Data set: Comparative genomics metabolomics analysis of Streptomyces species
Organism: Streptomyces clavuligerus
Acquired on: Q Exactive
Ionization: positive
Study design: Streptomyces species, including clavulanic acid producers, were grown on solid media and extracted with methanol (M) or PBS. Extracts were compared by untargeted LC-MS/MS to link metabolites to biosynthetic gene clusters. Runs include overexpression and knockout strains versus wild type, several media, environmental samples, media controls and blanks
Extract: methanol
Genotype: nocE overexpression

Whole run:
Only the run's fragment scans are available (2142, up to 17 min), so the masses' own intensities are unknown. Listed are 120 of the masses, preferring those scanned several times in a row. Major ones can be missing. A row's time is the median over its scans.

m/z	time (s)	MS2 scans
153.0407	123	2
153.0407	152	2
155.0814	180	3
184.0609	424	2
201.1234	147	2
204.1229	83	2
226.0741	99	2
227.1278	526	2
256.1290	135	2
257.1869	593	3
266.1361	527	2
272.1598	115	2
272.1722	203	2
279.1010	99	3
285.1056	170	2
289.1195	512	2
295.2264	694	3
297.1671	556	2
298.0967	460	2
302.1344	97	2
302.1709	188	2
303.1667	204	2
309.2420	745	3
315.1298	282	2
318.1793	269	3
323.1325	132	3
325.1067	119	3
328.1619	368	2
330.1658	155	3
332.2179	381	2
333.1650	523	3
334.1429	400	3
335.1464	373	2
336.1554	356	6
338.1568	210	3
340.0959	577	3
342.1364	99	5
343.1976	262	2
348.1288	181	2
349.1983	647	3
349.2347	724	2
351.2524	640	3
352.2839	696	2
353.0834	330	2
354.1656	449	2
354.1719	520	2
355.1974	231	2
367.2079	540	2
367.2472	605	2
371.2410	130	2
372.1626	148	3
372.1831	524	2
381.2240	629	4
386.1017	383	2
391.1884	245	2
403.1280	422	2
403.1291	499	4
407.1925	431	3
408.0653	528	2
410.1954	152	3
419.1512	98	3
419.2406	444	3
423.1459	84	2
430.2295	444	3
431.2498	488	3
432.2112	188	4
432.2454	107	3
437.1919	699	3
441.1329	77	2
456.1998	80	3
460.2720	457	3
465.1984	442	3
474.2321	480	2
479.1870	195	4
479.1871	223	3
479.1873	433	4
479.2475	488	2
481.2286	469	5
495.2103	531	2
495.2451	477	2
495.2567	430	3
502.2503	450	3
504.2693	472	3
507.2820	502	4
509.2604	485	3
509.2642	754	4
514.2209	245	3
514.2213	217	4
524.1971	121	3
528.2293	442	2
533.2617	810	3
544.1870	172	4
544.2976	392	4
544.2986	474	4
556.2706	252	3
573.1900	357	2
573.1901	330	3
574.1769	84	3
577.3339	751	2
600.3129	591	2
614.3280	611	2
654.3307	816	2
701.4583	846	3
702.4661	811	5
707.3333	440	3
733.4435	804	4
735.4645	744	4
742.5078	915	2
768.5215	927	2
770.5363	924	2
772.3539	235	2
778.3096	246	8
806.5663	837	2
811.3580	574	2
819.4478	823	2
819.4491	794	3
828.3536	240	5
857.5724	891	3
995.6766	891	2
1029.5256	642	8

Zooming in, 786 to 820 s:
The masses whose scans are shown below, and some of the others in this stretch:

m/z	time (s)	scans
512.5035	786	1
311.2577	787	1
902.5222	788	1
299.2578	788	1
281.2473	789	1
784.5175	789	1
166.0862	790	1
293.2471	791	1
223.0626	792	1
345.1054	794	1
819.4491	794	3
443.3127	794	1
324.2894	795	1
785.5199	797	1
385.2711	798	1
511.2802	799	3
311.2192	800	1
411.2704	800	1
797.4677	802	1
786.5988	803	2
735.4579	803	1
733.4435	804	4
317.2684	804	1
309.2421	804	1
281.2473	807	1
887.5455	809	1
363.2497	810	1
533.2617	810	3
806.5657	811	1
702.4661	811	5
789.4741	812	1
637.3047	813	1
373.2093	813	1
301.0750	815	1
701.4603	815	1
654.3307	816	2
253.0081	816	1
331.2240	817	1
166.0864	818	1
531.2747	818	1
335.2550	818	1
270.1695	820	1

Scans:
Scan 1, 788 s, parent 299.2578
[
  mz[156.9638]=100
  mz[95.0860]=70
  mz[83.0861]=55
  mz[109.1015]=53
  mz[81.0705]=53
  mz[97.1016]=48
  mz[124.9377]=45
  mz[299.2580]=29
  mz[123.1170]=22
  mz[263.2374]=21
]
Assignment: Ion formula C18H35O3+; adduct and structure open.
Fragment ions: 81.0705 = C6H9+; 83.0861 = C6H11+; 95.0860 = C7H11+; 97.1016 = C7H13+; 109.1015 = C8H13+ (loss of C10H22O3); 123.1170 = C9H15+ (loss of C9H20O3); 263.2374 = C18H31O+ (loss of 2 H2O); 299.2580 = C18H35O3+ precursor

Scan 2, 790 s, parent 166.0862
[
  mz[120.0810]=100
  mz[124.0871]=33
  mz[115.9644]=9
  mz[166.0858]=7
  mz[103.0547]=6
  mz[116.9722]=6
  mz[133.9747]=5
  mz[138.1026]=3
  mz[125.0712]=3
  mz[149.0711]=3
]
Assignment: Tentatively Phenylalanine, NC(Cc1ccccc1)C(=O)O or a related isomer (C9H11NO2, [M+H]+). Likely class: Carboxylic acids and derivatives.
Candidates for C9H11NO2 [M+H]+, with the chance of each: 0.44 Phenylalanine, NC(Cc1ccccc1)C(=O)O; 0.56 something else
Fragment ions: 103.0547 = C8H7+ (loss of CH5NO2); 120.0810 = C8H10N+ (loss of CH2O2); 166.0858 = C9H12NO2+ precursor

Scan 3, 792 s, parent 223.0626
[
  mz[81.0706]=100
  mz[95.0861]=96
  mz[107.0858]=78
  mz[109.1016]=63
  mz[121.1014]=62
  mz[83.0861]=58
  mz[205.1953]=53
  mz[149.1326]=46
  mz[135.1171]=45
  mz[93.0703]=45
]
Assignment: Small ions: 107.0858 C8H11+, 95.0861 C7H11+, 93.0703 C7H9+, 83.0861 C6H11+, 81.0706 C6H9+. No formula scored well. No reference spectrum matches.

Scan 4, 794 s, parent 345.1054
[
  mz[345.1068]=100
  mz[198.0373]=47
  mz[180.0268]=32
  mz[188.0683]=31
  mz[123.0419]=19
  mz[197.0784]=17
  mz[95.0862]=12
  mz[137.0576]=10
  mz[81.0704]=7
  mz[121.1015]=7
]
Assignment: Likely formula C15H18N2O6 ([M+Na]+, ion C15H18N2NaO6+).
Candidates for C15H18N2O6 [M+Na]+, with the chance of each: 0.11 CC(=O)NC(CC(=O)O)C(=O)NC(Cc1ccccc1)C(=O)O (in silico); 0.03 CC(=O)NC(CC(=O)NC(Cc1ccccc1)C(=O)O)C(=O)O (in silico); 0.86 something else
Fragment ions: 81.0704 = C6H9+; 95.0862 = C7H11+; 121.1015 = C9H13+; 123.0419 = C5H8NaO2+; 137.0576 = C6H10NaO2+; 180.0268 = C6H7NNaO4+ (loss of C9H11NO2); 188.0683 = C9H11NNaO2+ (loss of C6H7NO4); 197.0784 = C8H14NaO4+ (loss of C7H4N2O2); 198.0373 = C6H9NNaO5+ (loss of C9H9NO); 345.1068 = C15H18N2NaO6+ precursor

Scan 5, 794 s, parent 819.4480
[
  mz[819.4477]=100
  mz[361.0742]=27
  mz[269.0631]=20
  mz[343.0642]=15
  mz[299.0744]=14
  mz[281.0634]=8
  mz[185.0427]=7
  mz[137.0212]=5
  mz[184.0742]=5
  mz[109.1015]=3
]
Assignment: Small ions: 109.1015 C8H13+. No formula scored well. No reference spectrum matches.

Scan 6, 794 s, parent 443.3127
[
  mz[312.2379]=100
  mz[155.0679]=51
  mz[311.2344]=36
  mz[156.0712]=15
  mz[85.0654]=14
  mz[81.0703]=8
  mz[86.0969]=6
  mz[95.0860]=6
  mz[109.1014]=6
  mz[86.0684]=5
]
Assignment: Small ions: 109.1014 C8H13+, 95.0860 C7H11+, 86.0969 C5H12N+, 85.0654 C5H9O+, 81.0703 C6H9+. No formula scored well. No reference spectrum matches.

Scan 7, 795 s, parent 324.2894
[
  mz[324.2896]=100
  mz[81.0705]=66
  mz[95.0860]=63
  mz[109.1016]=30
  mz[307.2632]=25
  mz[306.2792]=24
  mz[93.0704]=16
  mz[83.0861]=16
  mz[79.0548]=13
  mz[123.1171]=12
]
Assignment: Likely formula C20H37NO2 ([M+H]+, ion C20H38NO2+).
Fragment ions: 79.0548 = C6H7+; 81.0705 = C6H9+; 83.0861 = C6H11+; 93.0704 = C7H9+; 95.0860 = C7H11+; 109.1016 = C8H13+; 123.1171 = C9H15+; 306.2792 = C20H36NO+ (loss of H2O); 307.2632 = C20H35O2+ (loss of NH3); 324.2896 = C20H38NO2+ precursor

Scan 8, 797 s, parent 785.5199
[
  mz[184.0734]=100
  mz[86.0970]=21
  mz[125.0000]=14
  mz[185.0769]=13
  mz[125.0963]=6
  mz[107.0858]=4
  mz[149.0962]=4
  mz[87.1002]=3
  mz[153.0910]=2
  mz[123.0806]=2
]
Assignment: Small ions: 125.0963 C8H13O+, 86.0970 C5H12N+. No formula scored well. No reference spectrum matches.

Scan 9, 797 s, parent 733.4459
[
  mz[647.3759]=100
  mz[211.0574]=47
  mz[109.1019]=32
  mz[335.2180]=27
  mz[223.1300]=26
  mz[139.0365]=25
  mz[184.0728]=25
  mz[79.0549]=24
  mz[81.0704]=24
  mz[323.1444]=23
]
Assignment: Small ions: 109.1019 C8H13+, 81.0704 C6H9+, 79.0549 C6H7+. No formula scored well. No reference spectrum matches.

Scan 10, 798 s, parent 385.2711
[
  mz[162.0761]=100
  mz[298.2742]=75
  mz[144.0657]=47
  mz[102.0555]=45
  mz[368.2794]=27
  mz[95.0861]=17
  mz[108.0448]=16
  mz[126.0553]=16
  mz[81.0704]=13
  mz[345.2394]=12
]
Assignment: Small ions: 144.0657 C6H10NO3+, 126.0553 C6H8NO2+, 108.0448 C6H6NO+, 102.0555 C4H8NO2+, 95.0861 C7H11+, 81.0704 C6H9+. No formula scored well. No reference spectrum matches.

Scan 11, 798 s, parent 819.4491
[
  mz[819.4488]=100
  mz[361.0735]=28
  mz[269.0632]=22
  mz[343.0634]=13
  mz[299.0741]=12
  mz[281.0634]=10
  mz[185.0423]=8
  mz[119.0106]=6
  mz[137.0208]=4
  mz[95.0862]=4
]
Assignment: Likely formula C42H68O14 ([M+Na]+, ion C42H68NaO14+). Likely class: Prenol lipids.
Candidates for C42H68O14 [M+Na]+, with the chance of each: 0.47 Soyasaponin III, CC1(C)CC(O)C2(C)CCC3(C)C(=CCC4C5(C)CCC(OC6OC(C(=O)O)C(O)C(O)C6OC6OC(CO)C(O)C(O)C6O)C(C)(CO)C5CCC43C)C2C1; 0.05 CC1(C)CCC2(CO)C(O)CC3(C)C(=CCC4C5(C)CCC(OC6OC(C(=O)O)C(O)C(O)C6OC6OC(CO)C(O)C(O)C6O)C(C)(C)C5CCC43C)C2C1; 0.04 CC1(C)CCC2(C(=O)O)CCC3(C)C(CCC4C5(C)CCCC(C)(OC6OC(C(=O)O)C(O)C(O)C6OC6OC(CO)C(O)C(O)C6O)C5CCC43C)C2(C)C1; 0.44 something else
Fragment ions: 95.0862 = C7H11+; 119.0106 = C5H4NaO2+; 137.0208 = C5H6NaO3+; 185.0423 = C6H10NaO5+; 269.0632 = C10H14NaO7+; 281.0634 = C11H14NaO7+; 299.0741 = C11H16NaO8+; 343.0634 = C12H16NaO10+; 819.4488 = C42H68NaO14+ precursor

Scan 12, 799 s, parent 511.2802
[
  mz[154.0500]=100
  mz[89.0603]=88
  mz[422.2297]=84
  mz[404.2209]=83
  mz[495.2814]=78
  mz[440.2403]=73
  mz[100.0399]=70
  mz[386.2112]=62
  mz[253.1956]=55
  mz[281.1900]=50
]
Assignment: Likely formula C29H38N2O6 ([M+H]+, ion C29H39N2O6+). This scan alone may not settle the call.
Fragment ions: 100.0399 = C4H6NO2+; 154.0500 = C7H8NO3+; 253.1956 = C19H25+; 281.1900 = C20H25O+; 386.2112 = C26H28NO2+; 404.2209 = C23H32O6+•

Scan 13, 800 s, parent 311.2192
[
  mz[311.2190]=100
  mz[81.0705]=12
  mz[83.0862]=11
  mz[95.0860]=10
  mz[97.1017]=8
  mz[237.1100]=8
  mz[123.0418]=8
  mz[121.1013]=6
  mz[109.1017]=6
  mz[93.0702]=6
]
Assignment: Small ions: 109.1017 C8H13+, 97.1017 C7H13+, 95.0860 C7H11+, 93.0702 C7H9+, 83.0862 C6H11+, 81.0705 C6H9+. Ranked ion formulas (unconfirmed): C16H32NaO4+ 0.19. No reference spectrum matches.

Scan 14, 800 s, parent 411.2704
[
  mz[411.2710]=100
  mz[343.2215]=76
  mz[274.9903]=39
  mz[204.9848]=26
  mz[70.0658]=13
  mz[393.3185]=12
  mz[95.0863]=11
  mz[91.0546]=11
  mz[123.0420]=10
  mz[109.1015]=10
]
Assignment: Small ions: 109.1015 C8H13+, 91.0546 C7H7+, 70.0658 C4H8N+. No formula scored well. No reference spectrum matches.

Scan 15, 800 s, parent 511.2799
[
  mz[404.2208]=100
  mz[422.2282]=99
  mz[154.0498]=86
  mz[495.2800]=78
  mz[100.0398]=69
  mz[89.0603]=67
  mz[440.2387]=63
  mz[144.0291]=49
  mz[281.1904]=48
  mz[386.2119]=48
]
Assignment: Likely formula C29H38N2O6 ([M+H]+, ion C29H39N2O6+). This scan alone may not settle the call.
Fragment ions: 100.0398 = C4H6NO2+; 144.0291 = C5H6NO4+; 154.0498 = C7H8NO3+; 281.1904 = C20H25O+; 386.2119 = C26H28NO2+; 404.2208 = C23H32O6+•

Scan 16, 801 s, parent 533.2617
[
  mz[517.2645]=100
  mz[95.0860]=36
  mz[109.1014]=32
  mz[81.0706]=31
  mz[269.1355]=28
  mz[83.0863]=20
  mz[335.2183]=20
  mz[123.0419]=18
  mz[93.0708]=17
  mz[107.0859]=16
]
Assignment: Likely formula C29H38N2O6 ([M+Na]+, ion C29H38N2NaO6+). This ion alone may not settle the call.
Fragment ions: 81.0706 = C6H9+; 83.0863 = C6H11+; 93.0708 = C7H9+; 95.0860 = C7H11+; 107.0859 = C8H11+; 109.1014 = C8H13+; 123.0419 = C5H8NaO2+; 269.1355 = C12H22NaO5+; 335.2183 = C15H31N2O6+ (loss of C14H7Na)

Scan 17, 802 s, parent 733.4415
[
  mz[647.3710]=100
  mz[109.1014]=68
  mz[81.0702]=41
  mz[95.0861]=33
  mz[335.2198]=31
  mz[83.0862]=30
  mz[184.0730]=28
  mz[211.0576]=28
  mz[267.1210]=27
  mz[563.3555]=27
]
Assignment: Small ions: 109.1014 C8H13+, 95.0861 C7H11+, 83.0862 C6H11+, 81.0702 C6H9+. No formula scored well. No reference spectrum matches.

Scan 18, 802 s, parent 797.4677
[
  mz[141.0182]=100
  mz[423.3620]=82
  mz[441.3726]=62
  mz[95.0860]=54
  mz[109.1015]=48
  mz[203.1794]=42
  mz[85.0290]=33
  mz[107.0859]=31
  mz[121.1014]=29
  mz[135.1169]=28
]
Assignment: Tentatively Soyasaponin III, CC1(C)CC(O)C2(C)CCC3(C)C(=CCC4C5(C)CCC(OC6OC(C(=O)O)C(O)C(O)C6OC6OC(CO)C(O)C(O)C6O)C(C)(CO)C5CCC43C)C2C1 or a related isomer (C42H68O14, [M+H]+).
Candidates for C42H68O14 [M+H]+, with the chance of each: 0.29 Soyasaponin III, CC1(C)CC(O)C2(C)CCC3(C)C(=CCC4C5(C)CCC(OC6OC(C(=O)O)C(O)C(O)C6OC6OC(CO)C(O)C(O)C6O)C(C)(CO)C5CCC43C)C2C1; 0.71 something else
Fragment ions: 85.0290 = C4H5O2+; 95.0860 = C7H11+; 107.0859 = C8H11+; 109.1015 = C8H13+; 121.1014 = C9H13+; 135.1169 = C10H15+; 141.0182 = C6H5O4+; 203.1794 = C15H23+; 423.3620 = C30H47O+; 441.3726 = C30H49O2+

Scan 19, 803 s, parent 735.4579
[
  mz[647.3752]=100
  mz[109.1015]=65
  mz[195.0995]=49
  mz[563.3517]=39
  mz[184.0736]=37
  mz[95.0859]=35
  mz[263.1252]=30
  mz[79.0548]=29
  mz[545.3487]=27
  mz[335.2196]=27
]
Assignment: Small ions: 109.1015 C8H13+, 95.0859 C7H11+, 79.0548 C6H7+. No formula scored well. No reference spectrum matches.

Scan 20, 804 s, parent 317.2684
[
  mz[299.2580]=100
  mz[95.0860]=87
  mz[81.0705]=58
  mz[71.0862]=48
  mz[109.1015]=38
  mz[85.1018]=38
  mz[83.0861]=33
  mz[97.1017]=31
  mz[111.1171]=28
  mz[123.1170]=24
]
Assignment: Lipid MG 15:0 (C18H36O4, [M+H]+); chains and positions are not fixed.
Fragment ions: 71.0862 = C5H11+; 81.0705 = C6H9+; 83.0861 = C6H11+; 85.1018 = C6H13+; 95.0860 = C7H11+; 97.1017 = C7H13+; 109.1015 = C8H13+; 111.1171 = C8H15+; 123.1170 = C9H15+; 299.2580 = C18H35O3+ (loss of H2O)

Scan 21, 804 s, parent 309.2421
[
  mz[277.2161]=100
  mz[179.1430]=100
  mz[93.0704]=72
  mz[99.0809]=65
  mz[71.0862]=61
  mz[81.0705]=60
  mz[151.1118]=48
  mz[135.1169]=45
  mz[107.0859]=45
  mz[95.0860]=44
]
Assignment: A weak lead: FA 18:3;O methyl ester, C19H32O3, [M+H]+.
Fragment ions: 71.0862 = C5H11+; 81.0705 = C6H9+; 93.0704 = C7H9+; 95.0860 = C7H11+; 99.0809 = C6H11O+; 107.0859 = C8H11+; 135.1169 = C10H15+ (loss of C9H18O3); 151.1118 = C10H15O+ (loss of C9H18O2); 179.1430 = C12H19O+ (loss of C7H14O2); 277.2161 = C18H29O2+ (loss of CH4O)

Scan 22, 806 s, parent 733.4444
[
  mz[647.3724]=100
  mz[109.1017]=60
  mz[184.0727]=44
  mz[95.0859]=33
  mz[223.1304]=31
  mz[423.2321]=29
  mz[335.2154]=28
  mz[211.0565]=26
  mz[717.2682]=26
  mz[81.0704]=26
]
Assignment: Small ions: 109.1017 C8H13+, 95.0859 C7H11+, 81.0704 C6H9+. No formula scored well. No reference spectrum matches.

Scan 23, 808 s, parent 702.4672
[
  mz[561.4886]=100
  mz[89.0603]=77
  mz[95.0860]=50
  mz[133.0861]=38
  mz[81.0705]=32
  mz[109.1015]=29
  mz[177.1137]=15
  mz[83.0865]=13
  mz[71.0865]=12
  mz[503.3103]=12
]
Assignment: Small ions: 133.0861 C6H13O3+, 109.1015 C8H13+, 95.0860 C7H11+, 89.0603 C4H9O2+, 81.0705 C6H9+. No formula scored well. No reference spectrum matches.

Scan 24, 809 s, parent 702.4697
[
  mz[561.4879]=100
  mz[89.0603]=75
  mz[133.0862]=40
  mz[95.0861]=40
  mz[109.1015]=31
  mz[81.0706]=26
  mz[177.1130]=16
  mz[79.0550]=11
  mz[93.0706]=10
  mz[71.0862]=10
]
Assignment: Small ions: 133.0862 C6H13O3+, 109.1015 C8H13+, 95.0861 C7H11+, 93.0706 C7H9+, 89.0603 C4H9O2+, 81.0706 C6H9+, 71.0862 C5H11+. No formula scored well. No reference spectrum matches.

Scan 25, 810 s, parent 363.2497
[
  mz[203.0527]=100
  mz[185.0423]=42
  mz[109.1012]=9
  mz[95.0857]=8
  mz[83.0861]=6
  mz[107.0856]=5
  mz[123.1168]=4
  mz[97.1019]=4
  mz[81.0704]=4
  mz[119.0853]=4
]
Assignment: Small ions: 109.1012 C8H13+, 95.0857 C7H11+, 83.0861 C6H11+. No formula scored well. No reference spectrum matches.

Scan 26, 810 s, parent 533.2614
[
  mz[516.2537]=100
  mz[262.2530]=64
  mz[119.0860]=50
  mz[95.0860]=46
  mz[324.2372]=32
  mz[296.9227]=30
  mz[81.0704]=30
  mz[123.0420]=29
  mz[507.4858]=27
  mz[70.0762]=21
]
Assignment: Likely formula C29H38N2O6 ([M+Na]+, ion C29H38N2NaO6+). This ion alone may not settle the call.
Fragment ions: 81.0704 = C6H9+; 95.0860 = C7H11+; 119.0860 = C9H11+; 123.0420 = C5H8NaO2+; 262.2530 = C18H32N+

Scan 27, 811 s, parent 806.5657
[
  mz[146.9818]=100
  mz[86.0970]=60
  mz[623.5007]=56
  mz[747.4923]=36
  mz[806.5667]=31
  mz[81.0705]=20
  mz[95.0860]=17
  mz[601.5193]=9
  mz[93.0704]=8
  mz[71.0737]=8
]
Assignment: Likely formula C44H82NO8P ([M+Na]+, ion C44H82NNaO8P+). Likely class: Glycerophospholipids.
Fragment ions: 81.0705 = C6H9+; 86.0970 = C5H12N+; 93.0704 = C7H9+; 95.0860 = C7H11+; 146.9818 = C2H5NaO4P+; 806.5667 = C44H82NNaO8P+ precursor

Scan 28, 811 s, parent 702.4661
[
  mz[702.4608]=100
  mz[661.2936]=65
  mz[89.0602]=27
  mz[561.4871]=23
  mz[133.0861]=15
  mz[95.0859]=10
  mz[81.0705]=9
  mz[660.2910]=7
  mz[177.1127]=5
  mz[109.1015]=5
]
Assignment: Small ions: 133.0861 C6H13O3+, 109.1015 C8H13+, 95.0859 C7H11+, 89.0602 C4H9O2+, 81.0705 C6H9+. No formula scored well. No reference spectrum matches.

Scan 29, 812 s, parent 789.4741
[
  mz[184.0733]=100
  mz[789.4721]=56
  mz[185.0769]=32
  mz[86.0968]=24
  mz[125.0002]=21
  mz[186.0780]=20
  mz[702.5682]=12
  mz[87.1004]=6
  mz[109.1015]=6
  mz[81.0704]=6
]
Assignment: Small ions: 109.1015 C8H13+, 86.0968 C5H12N+, 81.0704 C6H9+. No formula scored well. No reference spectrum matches.

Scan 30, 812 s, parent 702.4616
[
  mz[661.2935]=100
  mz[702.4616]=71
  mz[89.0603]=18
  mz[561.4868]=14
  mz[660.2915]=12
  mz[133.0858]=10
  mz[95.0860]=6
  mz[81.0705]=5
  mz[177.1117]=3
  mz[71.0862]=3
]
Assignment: Small ions: 133.0858 C6H13O3+, 95.0860 C7H11+, 89.0603 C4H9O2+, 81.0705 C6H9+. No formula scored well. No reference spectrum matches.

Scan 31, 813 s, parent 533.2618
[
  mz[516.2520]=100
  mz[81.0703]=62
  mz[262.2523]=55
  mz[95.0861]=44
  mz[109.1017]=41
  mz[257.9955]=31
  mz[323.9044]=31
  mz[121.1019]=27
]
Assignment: Ion formula C29H38N2NaO6+; adduct and structure open. This ion alone may not settle the call.

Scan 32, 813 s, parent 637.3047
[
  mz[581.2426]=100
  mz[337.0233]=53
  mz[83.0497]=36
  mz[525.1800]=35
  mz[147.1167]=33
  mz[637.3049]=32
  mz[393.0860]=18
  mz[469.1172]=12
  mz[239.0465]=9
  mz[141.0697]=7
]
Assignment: Tentative composition C33H51O8P2+.
Candidates for C33H50O8P2 [M+H]+, with the chance of each: 0.49 CC(C)(C)c1ccc(OP2(=O)OCC3(CO2)COP(=O)(Oc2ccc(C(C)(C)C)cc2C(C)(C)C)OC3)c(C(C)(C)C)c1; 0.51 something else
Fragment ions: 83.0497 = C5H7O+; 141.0697 = C11H9+; 147.1167 = C11H15+; 239.0465 = C11H12O4P+; 337.0233 = C11H15O8P2+; 393.0860 = C15H23O8P2+; 469.1172 = C21H27O8P2+ (loss of C12H24); 525.1800 = C25H35O8P2+ (loss of C8H16); 581.2426 = C29H43O8P2+ (loss of C4H8); 637.3049 = C33H51O8P2+ precursor

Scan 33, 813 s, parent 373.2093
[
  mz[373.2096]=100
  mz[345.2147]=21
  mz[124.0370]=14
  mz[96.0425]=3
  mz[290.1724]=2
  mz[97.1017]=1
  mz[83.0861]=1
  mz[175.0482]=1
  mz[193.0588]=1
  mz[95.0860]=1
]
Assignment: Tentative composition C19H30N2NaO4+.
Fragment ions: 83.0861 = C6H11+; 95.0860 = C7H11+; 96.0425 = C3H7NNaO+; 97.1017 = C7H13+; 124.0370 = C4H7NNaO2+; 175.0482 = C7H8N2NaO2+ (loss of C12H22O2); 193.0588 = C7H10N2NaO3+ (loss of C12H20O); 290.1724 = C15H25NNaO3+ (loss of C4H5NO); 345.2147 = C18H30N2NaO3+ (loss of CO); 373.2096 = C19H30N2NaO4+ precursor

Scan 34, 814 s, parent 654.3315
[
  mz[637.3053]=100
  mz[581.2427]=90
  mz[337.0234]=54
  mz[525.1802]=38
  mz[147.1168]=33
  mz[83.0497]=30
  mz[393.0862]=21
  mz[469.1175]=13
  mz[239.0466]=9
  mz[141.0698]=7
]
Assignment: Tentatively CC(C)(C)c1ccc(OP2(=O)OCC3(CO2)COP(=O)(Oc2ccc(C(C)(C)C)cc2C(C)(C)C)OC3)c(C(C)(C)C)c1 (C33H50O8P2, [M+NH4]+). Likely class: Organic phosphoric acids and derivatives.
Candidates for C33H50O8P2 [M+NH4]+, with the chance of each: 0.65 CC(C)(C)c1ccc(OP2(=O)OCC3(CO2)COP(=O)(Oc2ccc(C(C)(C)C)cc2C(C)(C)C)OC3)c(C(C)(C)C)c1; 0.35 something else
Fragment ions: 83.0497 = C5H7O+; 141.0698 = C11H9+; 147.1168 = C11H15+; 239.0466 = C11H12O4P+; 337.0234 = C11H15O8P2+; 393.0862 = C15H23O8P2+; 469.1175 = C21H27O8P2+ (loss of C12H27N); 525.1802 = C25H35O8P2+ (loss of C8H19N); 581.2427 = C29H43O8P2+ (loss of C4H11N); 637.3053 = C33H51O8P2+ (loss of NH3)

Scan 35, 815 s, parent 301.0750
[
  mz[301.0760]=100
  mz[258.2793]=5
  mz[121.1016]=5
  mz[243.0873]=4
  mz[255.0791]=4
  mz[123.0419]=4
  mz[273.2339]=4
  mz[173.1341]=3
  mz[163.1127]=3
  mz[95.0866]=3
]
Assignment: Tentative composition C14H13N4O2S+. This scan alone may not settle the call.

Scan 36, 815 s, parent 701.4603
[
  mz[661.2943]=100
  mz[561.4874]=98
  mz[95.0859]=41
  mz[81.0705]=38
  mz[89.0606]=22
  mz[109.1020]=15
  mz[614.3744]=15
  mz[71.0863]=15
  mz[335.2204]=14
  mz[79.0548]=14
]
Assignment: Small ions: 95.0859 C7H11+, 81.0705 C6H9+, 79.0548 C6H7+. No formula scored well. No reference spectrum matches.

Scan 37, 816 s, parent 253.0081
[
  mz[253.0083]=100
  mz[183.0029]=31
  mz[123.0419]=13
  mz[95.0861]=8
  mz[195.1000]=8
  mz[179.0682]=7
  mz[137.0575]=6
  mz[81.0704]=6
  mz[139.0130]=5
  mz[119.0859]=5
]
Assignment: Tentative composition C8H10N2NaO2S2+.

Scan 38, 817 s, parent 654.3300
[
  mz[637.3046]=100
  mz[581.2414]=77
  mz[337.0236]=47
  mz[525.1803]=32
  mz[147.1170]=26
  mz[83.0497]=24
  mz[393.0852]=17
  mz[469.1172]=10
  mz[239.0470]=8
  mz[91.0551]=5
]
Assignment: Tentatively CC(C)(C)c1ccc(OP2(=O)OCC3(CO2)COP(=O)(Oc2ccc(C(C)(C)C)cc2C(C)(C)C)OC3)c(C(C)(C)C)c1 (C33H50O8P2, [M+NH4]+). Likely class: Organic phosphoric acids and derivatives.
Candidates for C33H50O8P2 [M+NH4]+, with the chance of each: 0.65 CC(C)(C)c1ccc(OP2(=O)OCC3(CO2)COP(=O)(Oc2ccc(C(C)(C)C)cc2C(C)(C)C)OC3)c(C(C)(C)C)c1; 0.35 something else
Fragment ions: 83.0497 = C5H7O+; 91.0551 = C7H7+; 147.1170 = C11H15+; 239.0470 = C11H12O4P+; 337.0236 = C11H15O8P2+; 469.1172 = C21H27O8P2+ (loss of C12H27N); 525.1803 = C25H35O8P2+ (loss of C8H19N); 637.3046 = C33H51O8P2+ (loss of NH3)

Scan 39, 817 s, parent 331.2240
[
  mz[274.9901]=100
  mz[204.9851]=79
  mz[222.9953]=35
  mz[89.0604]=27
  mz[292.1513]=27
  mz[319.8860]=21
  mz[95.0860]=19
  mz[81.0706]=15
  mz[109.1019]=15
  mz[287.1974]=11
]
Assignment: Tentative composition C19H32NaO3+. This ion alone may not settle the call. Some main peaks are unassigned, so the spectrum may be mixed.

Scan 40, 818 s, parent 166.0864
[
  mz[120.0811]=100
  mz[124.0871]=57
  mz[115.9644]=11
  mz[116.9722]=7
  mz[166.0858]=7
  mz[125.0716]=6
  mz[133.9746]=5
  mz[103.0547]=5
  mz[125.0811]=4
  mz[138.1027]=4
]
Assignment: Tentatively Phenylalanine, NC(Cc1ccccc1)C(=O)O (C9H11NO2, [M+H]+). Likely class: Carboxylic acids and derivatives.
Candidates for C9H11NO2 [M+H]+, with the chance of each: 0.64 Phenylalanine, NC(Cc1ccccc1)C(=O)O; 0.36 something else
Fragment ions: 103.0547 = C8H7+ (loss of CH5NO2); 120.0811 = C8H10N+ (loss of CH2O2); 166.0858 = C9H12NO2+ precursor

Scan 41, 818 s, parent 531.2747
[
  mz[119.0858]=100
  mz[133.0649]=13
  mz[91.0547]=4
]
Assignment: Small ions: 119.0858 C9H11+. Ranked ion formulas (unconfirmed): C33H39O6+ 0.43. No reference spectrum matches.

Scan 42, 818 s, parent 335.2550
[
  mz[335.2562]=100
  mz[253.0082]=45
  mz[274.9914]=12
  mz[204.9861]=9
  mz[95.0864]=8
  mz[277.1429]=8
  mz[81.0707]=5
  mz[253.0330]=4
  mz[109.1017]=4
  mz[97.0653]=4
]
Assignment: Tentative composition C19H36NaO3+. This ion alone may not settle the call.

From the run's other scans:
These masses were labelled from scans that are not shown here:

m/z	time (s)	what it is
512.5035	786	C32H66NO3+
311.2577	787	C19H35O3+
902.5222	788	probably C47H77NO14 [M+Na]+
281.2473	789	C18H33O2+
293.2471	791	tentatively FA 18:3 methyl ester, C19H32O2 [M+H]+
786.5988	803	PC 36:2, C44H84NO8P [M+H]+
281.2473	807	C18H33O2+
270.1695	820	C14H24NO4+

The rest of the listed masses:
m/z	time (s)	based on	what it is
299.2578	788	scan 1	C18H35O3+
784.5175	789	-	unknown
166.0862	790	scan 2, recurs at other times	tentatively Phenylalanine or an isomer, C9H11NO2 [M+H]+ (perhaps background, or a peak's tail)
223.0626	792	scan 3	unknown
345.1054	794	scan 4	probably C15H18N2O6 [M+Na]+
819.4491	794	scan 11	probably C42H68O14 [M+Na]+
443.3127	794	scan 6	unknown
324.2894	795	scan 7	probably C20H37NO2 [M+H]+
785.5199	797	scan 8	unknown
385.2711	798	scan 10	unknown
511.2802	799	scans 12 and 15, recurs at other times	probably C29H38N2O6 [M+H]+ (perhaps background, or a peak's tail)
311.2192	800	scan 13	unknown
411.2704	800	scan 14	unknown
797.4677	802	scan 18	tentatively Soyasaponin III or an isomer, C42H68O14 [M+H]+
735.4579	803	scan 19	unknown
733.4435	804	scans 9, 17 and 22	unknown
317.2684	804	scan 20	MG 15:0, C18H36O4 [M+H]+
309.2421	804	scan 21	tentatively FA 18:3;O methyl ester, C19H32O3 [M+H]+
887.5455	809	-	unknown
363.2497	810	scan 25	unknown
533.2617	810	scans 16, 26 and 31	probably C29H38N2O6 [M+Na]+
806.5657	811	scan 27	probably C44H82NO8P [M+Na]+
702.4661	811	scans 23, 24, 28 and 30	unknown
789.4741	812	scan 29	unknown
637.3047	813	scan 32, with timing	probably [M+H]+ of the molecule that gives 654.3307 (C33H50O8P2), usually a lab contaminant
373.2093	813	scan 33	tentatively C19H30N2NaO4+
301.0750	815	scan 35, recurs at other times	tentatively C14H13N4O2S+ (perhaps background, or a peak's tail)
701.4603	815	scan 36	unknown
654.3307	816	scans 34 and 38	tentatively CC(C)(C)c1ccc(OP2(=O)OCC3(CO2)COP(=O)(Oc2ccc(C(C)(C)C)cc2C(C)(C)C)OC3)c(C(C)(C)C)c1, C33H50O8P2 [M+NH4]+, usually a lab contaminant
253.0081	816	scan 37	tentatively C8H10N2NaO2S2+
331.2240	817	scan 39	tentatively C19H32NaO3+ (the spectrum may be mixed)
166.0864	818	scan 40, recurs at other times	tentatively Phenylalanine, C9H11NO2 [M+H]+ (perhaps background, or a peak's tail)
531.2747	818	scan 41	unknown
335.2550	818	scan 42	tentatively C19H36NaO3+

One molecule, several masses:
- At 816 s, 2 masses probably come from one molecule, tentatively CC(C)(C)c1ccc(OP2(=O)OCC3(CO2)COP(=O)(Oc2ccc(C(C)(C)C)cc2C(C)(C)C)OC3)c(C(C)(C)C)c1 (C33H50O8P2), usually a lab contaminant: 654.3307 [M+NH4]+ and 637.3047 [M+H]+.